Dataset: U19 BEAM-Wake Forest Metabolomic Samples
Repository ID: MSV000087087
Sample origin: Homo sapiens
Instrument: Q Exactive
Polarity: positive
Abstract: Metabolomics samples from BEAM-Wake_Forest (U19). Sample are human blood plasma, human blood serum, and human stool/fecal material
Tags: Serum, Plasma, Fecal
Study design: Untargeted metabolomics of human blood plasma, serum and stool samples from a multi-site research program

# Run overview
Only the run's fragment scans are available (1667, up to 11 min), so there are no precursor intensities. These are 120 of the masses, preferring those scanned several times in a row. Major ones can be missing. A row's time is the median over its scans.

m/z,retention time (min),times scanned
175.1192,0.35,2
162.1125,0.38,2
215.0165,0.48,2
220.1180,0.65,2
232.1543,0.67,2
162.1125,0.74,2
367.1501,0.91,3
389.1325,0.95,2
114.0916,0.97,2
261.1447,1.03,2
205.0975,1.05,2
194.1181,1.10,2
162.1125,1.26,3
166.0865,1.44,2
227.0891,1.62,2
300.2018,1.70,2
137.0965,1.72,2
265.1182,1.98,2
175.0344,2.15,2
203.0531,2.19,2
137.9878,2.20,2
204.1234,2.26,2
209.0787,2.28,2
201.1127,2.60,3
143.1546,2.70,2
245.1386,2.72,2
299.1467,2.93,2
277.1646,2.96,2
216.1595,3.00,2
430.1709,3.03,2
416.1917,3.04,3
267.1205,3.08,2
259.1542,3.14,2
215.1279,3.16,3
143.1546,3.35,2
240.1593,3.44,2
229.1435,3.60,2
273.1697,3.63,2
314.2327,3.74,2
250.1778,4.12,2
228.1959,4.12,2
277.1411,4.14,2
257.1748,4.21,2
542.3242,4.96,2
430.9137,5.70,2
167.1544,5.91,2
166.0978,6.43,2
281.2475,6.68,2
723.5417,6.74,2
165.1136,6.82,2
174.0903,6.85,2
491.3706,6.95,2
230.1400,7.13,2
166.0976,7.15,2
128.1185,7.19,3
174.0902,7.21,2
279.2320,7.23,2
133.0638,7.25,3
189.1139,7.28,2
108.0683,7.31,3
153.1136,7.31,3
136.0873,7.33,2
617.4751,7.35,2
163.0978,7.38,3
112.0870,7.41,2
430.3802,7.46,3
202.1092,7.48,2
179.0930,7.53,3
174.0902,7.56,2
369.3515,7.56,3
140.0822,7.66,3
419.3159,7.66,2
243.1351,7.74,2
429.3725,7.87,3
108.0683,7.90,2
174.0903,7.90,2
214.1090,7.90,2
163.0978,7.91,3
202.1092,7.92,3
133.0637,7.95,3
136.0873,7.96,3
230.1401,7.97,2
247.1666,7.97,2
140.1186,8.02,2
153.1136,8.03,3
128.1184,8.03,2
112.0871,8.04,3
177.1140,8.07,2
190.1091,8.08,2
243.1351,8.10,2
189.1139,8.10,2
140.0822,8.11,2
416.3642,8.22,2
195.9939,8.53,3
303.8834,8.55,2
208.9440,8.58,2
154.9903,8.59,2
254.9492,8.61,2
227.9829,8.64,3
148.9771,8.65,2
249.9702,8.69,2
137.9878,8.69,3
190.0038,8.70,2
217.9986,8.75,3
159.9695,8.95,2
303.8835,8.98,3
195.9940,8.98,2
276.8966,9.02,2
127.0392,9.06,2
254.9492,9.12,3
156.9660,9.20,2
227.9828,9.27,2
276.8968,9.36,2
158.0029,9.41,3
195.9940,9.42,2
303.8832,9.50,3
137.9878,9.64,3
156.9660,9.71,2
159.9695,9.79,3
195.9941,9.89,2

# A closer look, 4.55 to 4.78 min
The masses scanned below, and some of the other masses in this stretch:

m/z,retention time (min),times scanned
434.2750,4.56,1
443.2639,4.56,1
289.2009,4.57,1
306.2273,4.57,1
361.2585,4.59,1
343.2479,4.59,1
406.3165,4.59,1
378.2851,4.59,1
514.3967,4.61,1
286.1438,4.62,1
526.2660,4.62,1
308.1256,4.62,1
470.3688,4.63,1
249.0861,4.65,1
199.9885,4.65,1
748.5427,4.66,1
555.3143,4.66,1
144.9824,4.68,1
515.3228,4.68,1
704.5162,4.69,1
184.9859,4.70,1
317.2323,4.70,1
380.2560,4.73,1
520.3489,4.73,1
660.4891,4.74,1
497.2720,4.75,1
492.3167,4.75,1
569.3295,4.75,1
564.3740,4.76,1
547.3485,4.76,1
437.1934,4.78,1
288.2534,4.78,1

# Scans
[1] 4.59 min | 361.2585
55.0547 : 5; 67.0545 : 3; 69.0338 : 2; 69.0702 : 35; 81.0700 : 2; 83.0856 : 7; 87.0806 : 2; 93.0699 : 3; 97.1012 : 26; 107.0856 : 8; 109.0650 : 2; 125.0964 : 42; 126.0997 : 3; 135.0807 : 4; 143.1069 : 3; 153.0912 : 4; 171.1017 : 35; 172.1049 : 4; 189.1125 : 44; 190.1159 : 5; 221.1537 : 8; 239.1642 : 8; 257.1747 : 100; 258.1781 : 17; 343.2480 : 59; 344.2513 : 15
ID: C19H37O6+; most likely C19H36O6 as [M+H]+. No structure assigned. Confidence 0.99. Likely class: Fatty Acyls.
Peak assignments: 343.2480 = C19H35O5+ (H2O lost); 257.1747 = C14H25O4+; 189.1125 = C9H17O4+; 171.1017 = C9H15O3+; 153.0912 = C9H13O2+; 125.0964 = C8H13O+; 107.0856 = C8H11+; 97.1012 = C7H13+; 83.0856 = C6H11+; 69.0702 = C5H9+; 55.0547 = C4H7+
Ranked candidates for C19H36O6 [M+H]+: CC(C)(CO)COC(=O)CCCCCCCC(=O)OCC(C)(C)CO (in silico): 0.08; bis(5-hydroxypentyl) nonanedioate, O=C(CCCCCCCC(=O)OCCCCCO)OCCCCCO: 0.07; none of these: 0.85

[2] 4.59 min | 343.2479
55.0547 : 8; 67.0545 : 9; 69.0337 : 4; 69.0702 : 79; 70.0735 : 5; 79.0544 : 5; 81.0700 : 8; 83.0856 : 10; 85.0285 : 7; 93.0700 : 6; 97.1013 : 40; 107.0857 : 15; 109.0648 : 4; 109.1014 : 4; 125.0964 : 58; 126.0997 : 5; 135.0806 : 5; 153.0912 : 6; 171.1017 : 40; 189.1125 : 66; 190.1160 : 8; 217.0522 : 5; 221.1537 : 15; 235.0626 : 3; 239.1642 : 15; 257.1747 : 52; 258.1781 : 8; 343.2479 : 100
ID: Comes out with scan 1, and together they fit one molecule, C19H36O6, as [M+H]+ there and [M+H-H2O]+ here. The ion is then C19H35O5+.
Peak assignments: 343.2479 = C19H35O5+ precursor; 257.1747 = C14H25O4+ (C5H10O lost); 239.1642 = C14H23O3+; 189.1125 = C9H17O4+; 171.1017 = C9H15O3+; 153.0912 = C9H13O2+; 135.0806 = C9H11O+; 125.0964 = C8H13O+; 109.1014 = C8H13+; 109.0648 = C7H9O+; 107.0857 = C8H11+; 97.1013 = C7H13+; 93.0700 = C7H9+; 85.0285 = C4H5O2+; 83.0856 = C6H11+; 81.0700 = C6H9+; 79.0544 = C6H7+; 69.0702 = C5H9+; 69.0337 = C4H5O+; 67.0545 = C5H7+; 55.0547 = C4H7+

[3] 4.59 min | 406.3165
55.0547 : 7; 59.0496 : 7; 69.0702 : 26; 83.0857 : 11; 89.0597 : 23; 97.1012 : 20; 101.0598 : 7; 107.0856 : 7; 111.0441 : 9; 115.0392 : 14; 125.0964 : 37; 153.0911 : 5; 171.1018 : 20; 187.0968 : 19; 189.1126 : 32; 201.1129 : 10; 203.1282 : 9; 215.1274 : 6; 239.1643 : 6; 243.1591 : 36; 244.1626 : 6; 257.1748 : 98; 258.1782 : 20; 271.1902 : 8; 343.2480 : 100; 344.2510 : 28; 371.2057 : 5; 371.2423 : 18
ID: Ion formula probably C21H44NO6+. Another ion of the same compound would help confirm this. Confidence 0.64.
Peak assignments: 343.2480 = C19H35O5+; 215.1274 = C11H19O4+; 203.1282 = C10H19O4+; 201.1129 = C10H17O4+; 189.1126 = C9H17O4+; 187.0968 = C9H15O4+; 171.1018 = C9H15O3+; 153.0911 = C9H13O2+; 125.0964 = C8H13O+; 115.0392 = C5H7O3+; 111.0441 = C6H7O2+; 107.0856 = C8H11+; 101.0598 = C5H9O2+; 97.1012 = C7H13+; 83.0857 = C6H11+; 69.0702 = C5H9+; 59.0496 = C3H7O+; 55.0547 = C4H7+

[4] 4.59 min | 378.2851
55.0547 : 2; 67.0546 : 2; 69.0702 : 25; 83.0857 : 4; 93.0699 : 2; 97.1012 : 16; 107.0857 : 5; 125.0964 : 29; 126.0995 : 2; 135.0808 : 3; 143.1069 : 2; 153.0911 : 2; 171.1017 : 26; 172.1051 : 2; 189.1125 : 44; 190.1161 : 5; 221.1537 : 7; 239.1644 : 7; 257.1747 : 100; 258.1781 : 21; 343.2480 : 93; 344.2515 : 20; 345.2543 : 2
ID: Comes out with scan 1, and the two masses fit one molecule, C19H36O6, as [M+H]+ there and [M+NH4]+ here. That would make the ion C19H40NO6+.
Peak assignments: 343.2480 = C19H35O5+ (H2O + NH3 lost); 189.1125 = C9H17O4+; 171.1017 = C9H15O3+; 125.0964 = C8H13O+; 107.0857 = C8H11+; 97.1012 = C7H13+; 83.0857 = C6H11+; 69.0702 = C5H9+
Ranked candidates for C19H36O6 [M+NH4]+: CC(C)(CO)COC(=O)CCCCCCCC(=O)OCC(C)(C)CO (in silico): 0.19; bis(5-hydroxypentyl) nonanedioate, O=C(CCCCCCCC(=O)OCCCCCO)OCCCCCO: 0.04; none of these: 0.77

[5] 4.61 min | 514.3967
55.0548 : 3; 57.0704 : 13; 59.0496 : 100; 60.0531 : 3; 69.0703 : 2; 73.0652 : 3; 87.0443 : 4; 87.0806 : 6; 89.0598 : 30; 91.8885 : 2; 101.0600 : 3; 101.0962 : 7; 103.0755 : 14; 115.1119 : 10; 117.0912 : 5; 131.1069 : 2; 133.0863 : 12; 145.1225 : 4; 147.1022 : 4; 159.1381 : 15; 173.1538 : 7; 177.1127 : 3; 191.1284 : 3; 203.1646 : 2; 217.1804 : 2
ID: Ion formula probably C25H56NO9+. Confidence 0.58.
Peak assignments: 173.1538 = C10H21O2+; 159.1381 = C9H19O2+; 145.1225 = C8H17O2+; 133.0863 = C6H13O3+; 117.0912 = C6H13O2+; 115.1119 = C7H15O+; 103.0755 = C5H11O2+; 101.0962 = C6H13O+; 89.0598 = C4H9O2+; 87.0806 = C5H11O+; 59.0496 = C3H7O+; 57.0704 = C4H9+

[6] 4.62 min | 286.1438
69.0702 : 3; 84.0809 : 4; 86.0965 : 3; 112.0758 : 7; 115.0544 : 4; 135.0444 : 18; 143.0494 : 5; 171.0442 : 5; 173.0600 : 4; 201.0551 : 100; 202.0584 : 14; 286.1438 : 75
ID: C17H19NO3, seen as [M+H]+. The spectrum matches Piperine, O=C(C=CC=Cc1ccc2c(c1)OCO2)N1CCCCC1 (MSI level 2).
Peak assignments: 286.1438 = C17H20NO3+ precursor; 201.0551 = C12H9O3+ from *C(=O)C=CC=Cc1ccc2c(c1)OCO2; 173.0600 = C11H9O2+ from *C=CC=Cc1ccc2c(c1)OCO2; 171.0442 = C11H7O2+; 143.0494 = C10H7O+; 135.0444 = C8H7O2+; 115.0544 = C9H7+; 112.0758 = C6H10NO+ from *C(=O)N1CCCCC1; 86.0965 = C5H12N+ from *N1CCCCC1; 84.0809 = C5H10N+ tetrahydropyridinium (piperidine type); 69.0702 = C5H9+

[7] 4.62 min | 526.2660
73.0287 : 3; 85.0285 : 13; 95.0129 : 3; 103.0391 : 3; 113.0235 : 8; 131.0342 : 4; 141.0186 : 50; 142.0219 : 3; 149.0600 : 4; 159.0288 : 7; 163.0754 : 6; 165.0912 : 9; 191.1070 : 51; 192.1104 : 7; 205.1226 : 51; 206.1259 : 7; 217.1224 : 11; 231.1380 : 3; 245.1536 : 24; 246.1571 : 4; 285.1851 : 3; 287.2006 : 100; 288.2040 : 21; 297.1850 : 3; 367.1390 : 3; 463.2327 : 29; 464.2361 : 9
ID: C26H40NO10+; most likely C26H36O10 as [M+NH4]+. No structure assigned. Confidence 0.88. Likely class: Prenol lipids.
Peak assignments: 463.2327 = C25H35O8+ (CH5NO2 lost); 287.2006 = C19H27O2+; 245.1536 = C16H21O2+; 217.1224 = C14H17O2+; 205.1226 = C13H17O2+; 191.1070 = C12H15O2+; 165.0912 = C10H13O2+; 163.0754 = C10H11O2+; 159.0288 = C6H7O5+; 149.0600 = C9H9O2+; 141.0186 = C6H5O4+; 113.0235 = C5H5O3+; 85.0285 = C4H5O2+

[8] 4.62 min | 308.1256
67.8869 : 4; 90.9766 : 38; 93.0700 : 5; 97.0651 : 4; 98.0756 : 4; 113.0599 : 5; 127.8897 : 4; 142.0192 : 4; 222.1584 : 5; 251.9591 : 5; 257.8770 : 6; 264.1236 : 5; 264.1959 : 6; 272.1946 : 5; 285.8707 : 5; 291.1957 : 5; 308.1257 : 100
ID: Comes out with scan 6, and the two masses fit one molecule, C17H19NO3, as [M+H]+ there and [M+Na]+ here. So this ion is probably C17H19NNaO3+.

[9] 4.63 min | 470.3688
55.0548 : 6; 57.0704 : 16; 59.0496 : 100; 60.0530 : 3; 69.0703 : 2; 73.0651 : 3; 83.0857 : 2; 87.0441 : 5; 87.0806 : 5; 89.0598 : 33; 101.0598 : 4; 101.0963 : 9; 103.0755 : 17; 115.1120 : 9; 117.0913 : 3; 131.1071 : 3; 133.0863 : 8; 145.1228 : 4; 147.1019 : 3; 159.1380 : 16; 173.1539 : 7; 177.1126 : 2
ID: C23H52NO8+; most likely C23H48O8 as [M+NH4]+. No structure assigned. Confidence 0.98.
Peak assignments: 173.1539 = C10H21O2+; 159.1380 = C9H19O2+; 145.1228 = C8H17O2+; 133.0863 = C6H13O3+; 115.1120 = C7H15O+; 103.0755 = C5H11O2+; 101.0963 = C6H13O+; 101.0598 = C5H9O2+; 89.0598 = C4H9O2+; 87.0806 = C5H11O+; 87.0441 = C4H7O2+; 59.0496 = C3H7O+; 57.0704 = C4H9+; 55.0548 = C4H7+
Ranked candidates for C23H48O8 [M+NH4]+: CCCCOCCCOCCOCCOCCOCCOCCOCCOCCCC (in silico): 0.08; CCCCCOCCOCCOCCOCCOCCOCCOCCOCCCC: 0.04; none of these: 0.88

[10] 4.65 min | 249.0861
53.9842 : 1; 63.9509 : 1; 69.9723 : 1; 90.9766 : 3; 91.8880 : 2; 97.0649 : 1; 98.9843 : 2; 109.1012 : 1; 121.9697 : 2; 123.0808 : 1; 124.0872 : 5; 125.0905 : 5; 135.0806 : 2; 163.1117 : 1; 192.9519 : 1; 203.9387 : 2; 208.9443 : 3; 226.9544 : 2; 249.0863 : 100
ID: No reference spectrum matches. No formula scored well. Fragments with one fitting formula: 135.0806 C9H11O+, 123.0808 C8H11O+, 97.0649 C6H9O+.

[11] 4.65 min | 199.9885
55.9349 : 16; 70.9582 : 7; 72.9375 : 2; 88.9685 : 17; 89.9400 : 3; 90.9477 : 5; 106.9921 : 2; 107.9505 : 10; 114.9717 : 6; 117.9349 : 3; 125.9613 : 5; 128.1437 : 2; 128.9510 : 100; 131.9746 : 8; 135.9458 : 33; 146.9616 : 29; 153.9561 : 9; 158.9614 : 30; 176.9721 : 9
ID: Reads as inorganic or metal-containing ion. Confidence 0.80.

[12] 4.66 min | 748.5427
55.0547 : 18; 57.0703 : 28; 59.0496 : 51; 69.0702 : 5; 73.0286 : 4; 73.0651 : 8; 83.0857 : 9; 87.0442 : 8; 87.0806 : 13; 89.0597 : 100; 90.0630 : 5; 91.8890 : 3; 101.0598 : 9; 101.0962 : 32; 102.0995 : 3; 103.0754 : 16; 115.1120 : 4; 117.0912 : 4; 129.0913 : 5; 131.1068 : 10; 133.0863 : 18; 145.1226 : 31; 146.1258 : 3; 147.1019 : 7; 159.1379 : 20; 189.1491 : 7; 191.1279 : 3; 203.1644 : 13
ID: C36H78NO14+; most likely C36H74O14 as [M+NH4]+. No structure assigned. Confidence 0.94. Likely class: Organooxygen compounds.
Peak assignments: 203.1644 = C11H23O3+; 189.1491 = C10H21O3+; 159.1379 = C9H19O2+; 147.1019 = C7H15O3+; 145.1226 = C8H17O2+; 133.0863 = C6H13O3+; 131.1068 = C7H15O2+; 129.0913 = C7H13O2+; 103.0754 = C5H11O2+; 101.0962 = C6H13O+; 101.0598 = C5H9O2+; 89.0597 = C4H9O2+; 87.0806 = C5H11O+; 87.0442 = C4H7O2+; 83.0857 = C6H11+; 73.0651 = C4H9O+; 69.0702 = C5H9+; 59.0496 = C3H7O+; 57.0703 = C4H9+; 55.0547 = C4H7+

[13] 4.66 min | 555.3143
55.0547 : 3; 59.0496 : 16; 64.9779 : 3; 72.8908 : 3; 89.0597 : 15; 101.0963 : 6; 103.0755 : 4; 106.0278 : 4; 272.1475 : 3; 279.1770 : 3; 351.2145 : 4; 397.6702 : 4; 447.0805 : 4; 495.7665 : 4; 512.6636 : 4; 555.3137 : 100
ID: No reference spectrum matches. No formula scored well. Fragments with one fitting formula: 103.0755 C5H11O2+, 101.0963 C6H13O+, 89.0597 C4H9O2+, 59.0496 C3H7O+, 55.0547 C4H7+. Commonly read as 89.0597 (polyethylene glycol unit), though other structures fit.

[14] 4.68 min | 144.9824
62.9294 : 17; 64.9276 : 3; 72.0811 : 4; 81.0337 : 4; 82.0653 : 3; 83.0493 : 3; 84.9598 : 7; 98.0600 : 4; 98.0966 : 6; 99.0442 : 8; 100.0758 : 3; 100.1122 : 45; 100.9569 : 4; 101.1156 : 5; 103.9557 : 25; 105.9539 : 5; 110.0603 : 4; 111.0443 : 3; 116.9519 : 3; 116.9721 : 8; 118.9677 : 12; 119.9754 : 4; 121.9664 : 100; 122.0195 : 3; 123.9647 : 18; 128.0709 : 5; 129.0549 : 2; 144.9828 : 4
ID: Reads as inorganic or metal-containing ion. A better scan would help confirm this. Confidence 0.78.

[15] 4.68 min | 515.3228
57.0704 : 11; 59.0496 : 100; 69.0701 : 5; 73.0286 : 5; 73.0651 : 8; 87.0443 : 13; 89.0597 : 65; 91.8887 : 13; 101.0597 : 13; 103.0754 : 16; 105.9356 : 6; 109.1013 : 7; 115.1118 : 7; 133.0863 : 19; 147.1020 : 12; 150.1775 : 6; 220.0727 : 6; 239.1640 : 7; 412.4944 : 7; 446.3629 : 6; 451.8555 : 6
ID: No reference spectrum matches. Tentative formulas, best first: C27H47O9+ 0.16. Fragments with one fitting formula: 147.1020 C7H15O3+, 133.0863 C6H13O3+, 115.1118 C7H15O+, 109.1013 C8H13+, 103.0754 C5H11O2+, 101.0597 C5H9O2+, 89.0597 C4H9O2+, 87.0443 C4H7O2+, 73.0651 C4H9O+, 73.0286 C3H5O2+, 69.0701 C5H9+, 59.0496 C3H7O+, 57.0704 C4H9+. Commonly read as 133.0863 (polyethylene glycol unit), 89.0597 (polyethylene glycol unit), though other structures fit.

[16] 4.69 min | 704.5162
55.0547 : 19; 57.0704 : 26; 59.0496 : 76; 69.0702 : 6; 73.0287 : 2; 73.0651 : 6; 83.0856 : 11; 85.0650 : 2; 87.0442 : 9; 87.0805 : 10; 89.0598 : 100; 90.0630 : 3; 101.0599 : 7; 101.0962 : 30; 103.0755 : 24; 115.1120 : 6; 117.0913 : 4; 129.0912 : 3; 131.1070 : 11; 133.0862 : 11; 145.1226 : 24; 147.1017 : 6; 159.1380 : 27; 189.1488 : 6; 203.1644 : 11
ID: C34H74NO13+; most likely C34H70O13 as [M+NH4]+. No structure assigned. Confidence 0.95. Likely class: Organooxygen compounds.
Peak assignments: 203.1644 = C11H23O3+; 189.1488 = C10H21O3+; 159.1380 = C9H19O2+; 147.1017 = C7H15O3+; 145.1226 = C8H17O2+; 133.0862 = C6H13O3+; 131.1070 = C7H15O2+; 117.0913 = C6H13O2+; 115.1120 = C7H15O+; 103.0755 = C5H11O2+; 101.0962 = C6H13O+; 101.0599 = C5H9O2+; 89.0598 = C4H9O2+; 87.0805 = C5H11O+; 87.0442 = C4H7O2+; 83.0856 = C6H11+; 73.0651 = C4H9O+; 69.0702 = C5H9+; 59.0496 = C3H7O+; 57.0704 = C4H9+; 55.0547 = C4H7+

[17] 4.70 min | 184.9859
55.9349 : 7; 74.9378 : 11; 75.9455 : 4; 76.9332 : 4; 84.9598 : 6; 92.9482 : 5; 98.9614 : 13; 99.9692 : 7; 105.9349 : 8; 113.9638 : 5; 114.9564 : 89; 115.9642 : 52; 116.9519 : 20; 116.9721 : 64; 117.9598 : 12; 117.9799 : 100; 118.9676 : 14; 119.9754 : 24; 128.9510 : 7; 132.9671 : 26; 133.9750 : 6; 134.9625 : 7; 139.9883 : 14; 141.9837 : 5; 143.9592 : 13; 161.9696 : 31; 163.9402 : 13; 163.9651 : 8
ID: Reads as inorganic or metal-containing ion. Confidence 0.80.

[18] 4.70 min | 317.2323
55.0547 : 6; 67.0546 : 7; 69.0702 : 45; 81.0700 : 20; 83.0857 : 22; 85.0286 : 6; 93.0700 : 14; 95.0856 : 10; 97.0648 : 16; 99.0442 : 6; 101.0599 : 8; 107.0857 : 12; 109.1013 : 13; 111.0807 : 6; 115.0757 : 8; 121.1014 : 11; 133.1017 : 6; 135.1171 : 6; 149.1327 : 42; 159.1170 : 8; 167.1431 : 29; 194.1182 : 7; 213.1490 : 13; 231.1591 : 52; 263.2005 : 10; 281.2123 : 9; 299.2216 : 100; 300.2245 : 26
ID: C17H33O5+; most likely C17H32O5 as [M+H]+. No structure assigned. Confidence 0.98.
Peak assignments: 299.2216 = C17H31O4+ (H2O lost); 281.2123 = C17H29O3+ (2 H2O lost); 263.2005 = C17H27O2+ (3 H2O lost); 231.1591 = C12H23O4+ (C5H10O lost); 213.1490 = C12H21O3+; 167.1431 = C11H19O+; 159.1170 = C12H15+; 149.1327 = C11H17+; 135.1171 = C10H15+; 133.1017 = C10H13+; 121.1014 = C9H13+; 115.0757 = C6H11O2+; 111.0807 = C7H11O+; 109.1013 = C8H13+; 107.0857 = C8H11+; 101.0599 = C5H9O2+; 99.0442 = C5H7O2+; 97.0648 = C6H9O+; 95.0856 = C7H11+; 93.0700 = C7H9+; 85.0286 = C4H5O2+; 83.0857 = C6H11+; 81.0700 = C6H9+; 69.0702 = C5H9+; 67.0546 = C5H7+; 55.0547 = C4H7+
Ranked candidates for C17H32O5 [M+H]+: CC(C)(CO)COC(=O)CCCCCCCCCCC(=O)O (in silico): 0.21; 12-(5-hydroxypentoxy)-12-oxododecanoic acid, O=C(O)CCCCCCCCCCC(=O)OCCCCCO: 0.05; none of these: 0.74

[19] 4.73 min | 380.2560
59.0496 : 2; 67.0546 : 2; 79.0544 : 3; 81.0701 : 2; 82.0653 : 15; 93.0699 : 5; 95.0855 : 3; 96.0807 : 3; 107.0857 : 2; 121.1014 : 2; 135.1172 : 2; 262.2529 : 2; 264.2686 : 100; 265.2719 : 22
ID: Probably SPBP 18:1;O2, C18H38NO5P, as [M+H]+. Much of the strong signal is not assigned to this ion.

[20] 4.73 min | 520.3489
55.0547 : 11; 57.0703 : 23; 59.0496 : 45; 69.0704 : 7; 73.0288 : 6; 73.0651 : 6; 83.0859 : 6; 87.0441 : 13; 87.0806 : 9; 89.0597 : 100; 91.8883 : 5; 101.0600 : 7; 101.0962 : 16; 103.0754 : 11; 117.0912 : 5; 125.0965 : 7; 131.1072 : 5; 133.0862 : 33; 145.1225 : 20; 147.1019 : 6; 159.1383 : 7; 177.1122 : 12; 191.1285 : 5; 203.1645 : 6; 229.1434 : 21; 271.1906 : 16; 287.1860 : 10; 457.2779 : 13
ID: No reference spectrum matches. Tentative formulas, best first: C26H50NO9+ 0.46. Fragments with one fitting formula: 159.1383 C9H19O2+, 147.1019 C7H15O3+, 145.1225 C8H17O2+, 133.0862 C6H13O3+, 131.1072 C7H15O2+, 125.0965 C8H13O+, 117.0912 C6H13O2+, 103.0754 C5H11O2+, 101.0962 C6H13O+, 101.0600 C5H9O2+, 89.0597 C4H9O2+, 87.0806 C5H11O+, 87.0441 C4H7O2+, 83.0859 C6H11+, 73.0651 C4H9O+, 73.0288 C3H5O2+, 69.0704 C5H9+, 59.0496 C3H7O+, 57.0703 C4H9+, 55.0547 C4H7+. Commonly read as 133.0862 (polyethylene glycol unit), 89.0597 (polyethylene glycol unit), though other structures fit.

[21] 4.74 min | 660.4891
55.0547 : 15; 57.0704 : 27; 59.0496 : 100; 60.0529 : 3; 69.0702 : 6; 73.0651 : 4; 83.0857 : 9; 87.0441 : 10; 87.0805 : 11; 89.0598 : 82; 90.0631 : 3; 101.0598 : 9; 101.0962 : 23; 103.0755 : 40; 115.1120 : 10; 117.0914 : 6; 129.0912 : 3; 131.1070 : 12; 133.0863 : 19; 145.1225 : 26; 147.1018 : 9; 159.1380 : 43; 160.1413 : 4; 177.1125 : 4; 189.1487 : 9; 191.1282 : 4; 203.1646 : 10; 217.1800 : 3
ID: C32H70NO12+; most likely C32H66O12 as [M+NH4]+. No structure assigned. Confidence 0.98.
Peak assignments: 203.1646 = C11H23O3+; 191.1282 = C9H19O4+; 189.1487 = C10H21O3+; 177.1125 = C8H17O4+; 159.1380 = C9H19O2+; 147.1018 = C7H15O3+; 145.1225 = C8H17O2+; 133.0863 = C6H13O3+; 131.1070 = C7H15O2+; 117.0914 = C6H13O2+; 115.1120 = C7H15O+; 103.0755 = C5H11O2+; 101.0962 = C6H13O+; 101.0598 = C5H9O2+; 89.0598 = C4H9O2+; 87.0805 = C5H11O+; 87.0441 = C4H7O2+; 83.0857 = C6H11+; 69.0702 = C5H9+; 59.0496 = C3H7O+; 57.0704 = C4H9+; 55.0547 = C4H7+

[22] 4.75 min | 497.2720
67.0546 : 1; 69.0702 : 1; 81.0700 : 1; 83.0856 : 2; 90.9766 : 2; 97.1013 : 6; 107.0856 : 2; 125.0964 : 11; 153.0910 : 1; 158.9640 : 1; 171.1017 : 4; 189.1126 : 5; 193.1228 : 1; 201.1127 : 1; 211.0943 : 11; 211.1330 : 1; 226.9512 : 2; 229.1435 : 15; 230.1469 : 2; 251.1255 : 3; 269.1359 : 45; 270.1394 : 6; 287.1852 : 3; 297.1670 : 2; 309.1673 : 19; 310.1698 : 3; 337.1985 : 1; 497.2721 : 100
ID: C24H42NaO9+; most likely C24H42O9 as [M+Na]+. No structure assigned. Confidence 0.96.
Peak assignments: 497.2721 = C24H42NaO9+ precursor; 309.1673 = C15H26NaO5+; 297.1670 = C14H26NaO5+; 287.1852 = C15H27O5+; 269.1359 = C12H22NaO5+; 251.1255 = C12H20NaO4+; 229.1435 = C12H21O4+; 211.0943 = C9H16NaO4+; 189.1126 = C9H17O4+; 171.1017 = C9H15O3+; 125.0964 = C8H13O+; 107.0856 = C8H11+; 97.1013 = C7H13+

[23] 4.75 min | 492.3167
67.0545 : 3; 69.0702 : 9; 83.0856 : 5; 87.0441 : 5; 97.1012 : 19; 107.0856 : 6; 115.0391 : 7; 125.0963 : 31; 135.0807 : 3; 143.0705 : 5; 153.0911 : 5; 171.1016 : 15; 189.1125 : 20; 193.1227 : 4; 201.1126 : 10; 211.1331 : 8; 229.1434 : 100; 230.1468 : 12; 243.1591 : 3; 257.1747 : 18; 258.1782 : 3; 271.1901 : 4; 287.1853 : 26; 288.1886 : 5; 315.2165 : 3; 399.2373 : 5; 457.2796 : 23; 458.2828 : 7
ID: Elutes with scan 22, and together they fit one molecule, C24H42O9, as [M+Na]+ there and [M+NH4]+ here. So this ion is probably C24H46NO9+.
Peak assignments: 457.2796 = C24H41O8+ (H2O + NH3 lost); 399.2373 = C21H35O7+; 287.1853 = C15H27O5+; 257.1747 = C14H25O4+; 229.1434 = C12H21O4+; 211.1331 = C12H19O3+; 201.1126 = C10H17O4+; 193.1227 = C12H17O2+; 189.1125 = C9H17O4+; 171.1016 = C9H15O3+; 153.0911 = C9H13O2+; 143.0705 = C7H11O3+; 125.0963 = C8H13O+; 115.0391 = C5H7O3+; 107.0856 = C8H11+; 97.1012 = C7H13+; 87.0441 = C4H7O2+; 83.0856 = C6H11+; 69.0702 = C5H9+

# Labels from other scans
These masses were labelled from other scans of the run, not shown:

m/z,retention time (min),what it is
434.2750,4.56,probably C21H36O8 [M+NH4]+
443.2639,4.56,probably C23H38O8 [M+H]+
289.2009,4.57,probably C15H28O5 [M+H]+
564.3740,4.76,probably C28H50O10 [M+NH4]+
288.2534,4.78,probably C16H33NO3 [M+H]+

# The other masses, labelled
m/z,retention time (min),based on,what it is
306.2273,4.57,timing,probably [M+NH4]+ of the molecule that gives 289.2009 (C15H28O5)
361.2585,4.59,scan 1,probably C19H36O6 [M+H]+
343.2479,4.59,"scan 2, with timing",probably [M+H-H2O]+ of the molecule that gives 361.2585 (C19H36O6)
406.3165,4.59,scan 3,tentatively C21H44NO6+
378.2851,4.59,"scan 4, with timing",probably [M+NH4]+ of the molecule that gives 361.2585 (C19H36O6)
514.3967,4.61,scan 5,tentatively C25H56NO9+
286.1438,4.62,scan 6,"putatively Piperine, C17H19NO3 [M+H]+"
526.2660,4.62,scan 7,probably C26H36O10 [M+NH4]+
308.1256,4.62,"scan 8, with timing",probably [M+Na]+ of the molecule that gives 286.1438 (putatively Piperine)
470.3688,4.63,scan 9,probably C23H48O8 [M+NH4]+
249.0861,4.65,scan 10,unlabelled
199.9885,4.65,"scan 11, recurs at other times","probably an inorganic or metal-containing ion (perhaps background, or a peak's tail)"
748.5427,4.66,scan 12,probably C36H74O14 [M+NH4]+
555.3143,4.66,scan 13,unlabelled
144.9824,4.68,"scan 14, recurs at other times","probably an inorganic or metal-containing ion (perhaps background, or a peak's tail)"
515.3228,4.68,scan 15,unlabelled
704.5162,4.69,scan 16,probably C34H70O13 [M+NH4]+
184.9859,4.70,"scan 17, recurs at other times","probably an inorganic or metal-containing ion (perhaps background, or a peak's tail)"
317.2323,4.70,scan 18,probably C17H32O5 [M+H]+
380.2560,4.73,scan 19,"likely SPBP 18:1;O2, C18H38NO5P [M+H]+ (the spectrum may be mixed)"
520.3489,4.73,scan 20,unlabelled
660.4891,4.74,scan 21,probably C32H66O12 [M+NH4]+
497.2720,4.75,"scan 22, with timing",probably [M+Na]+ of the molecule that gives 492.3167 (C24H42O9)
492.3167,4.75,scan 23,probably C24H42O9 [M+NH4]+
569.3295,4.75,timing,probably [M+Na]+ of the molecule that gives 564.3740 (C28H50O10)
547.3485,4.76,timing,probably [M+H]+ of the molecule that gives 564.3740 (C28H50O10)
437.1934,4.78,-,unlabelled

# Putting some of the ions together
- At 4.57 min, 2 masses probably come from one molecule, C15H28O5: 289.2009 [M+H]+ and 306.2273 [M+NH4]+.
- At 4.59 min, 3 masses probably come from one molecule, C19H36O6: 361.2585 [M+H]+, 378.2851 [M+NH4]+ and 343.2479 [M+H-H2O]+.
- At 4.62 min, 2 masses probably come from one molecule, putatively Piperine (C17H19NO3): 286.1438 [M+H]+ and 308.1256 [M+Na]+.
- At 4.75 min, 2 masses probably come from one molecule, C24H42O9: 492.3167 [M+NH4]+ and 497.2720 [M+Na]+.
- At 4.76 min, 3 masses probably come from one molecule, C28H50O10: 564.3740 [M+NH4]+, 547.3485 [M+H]+ and 569.3295 [M+Na]+.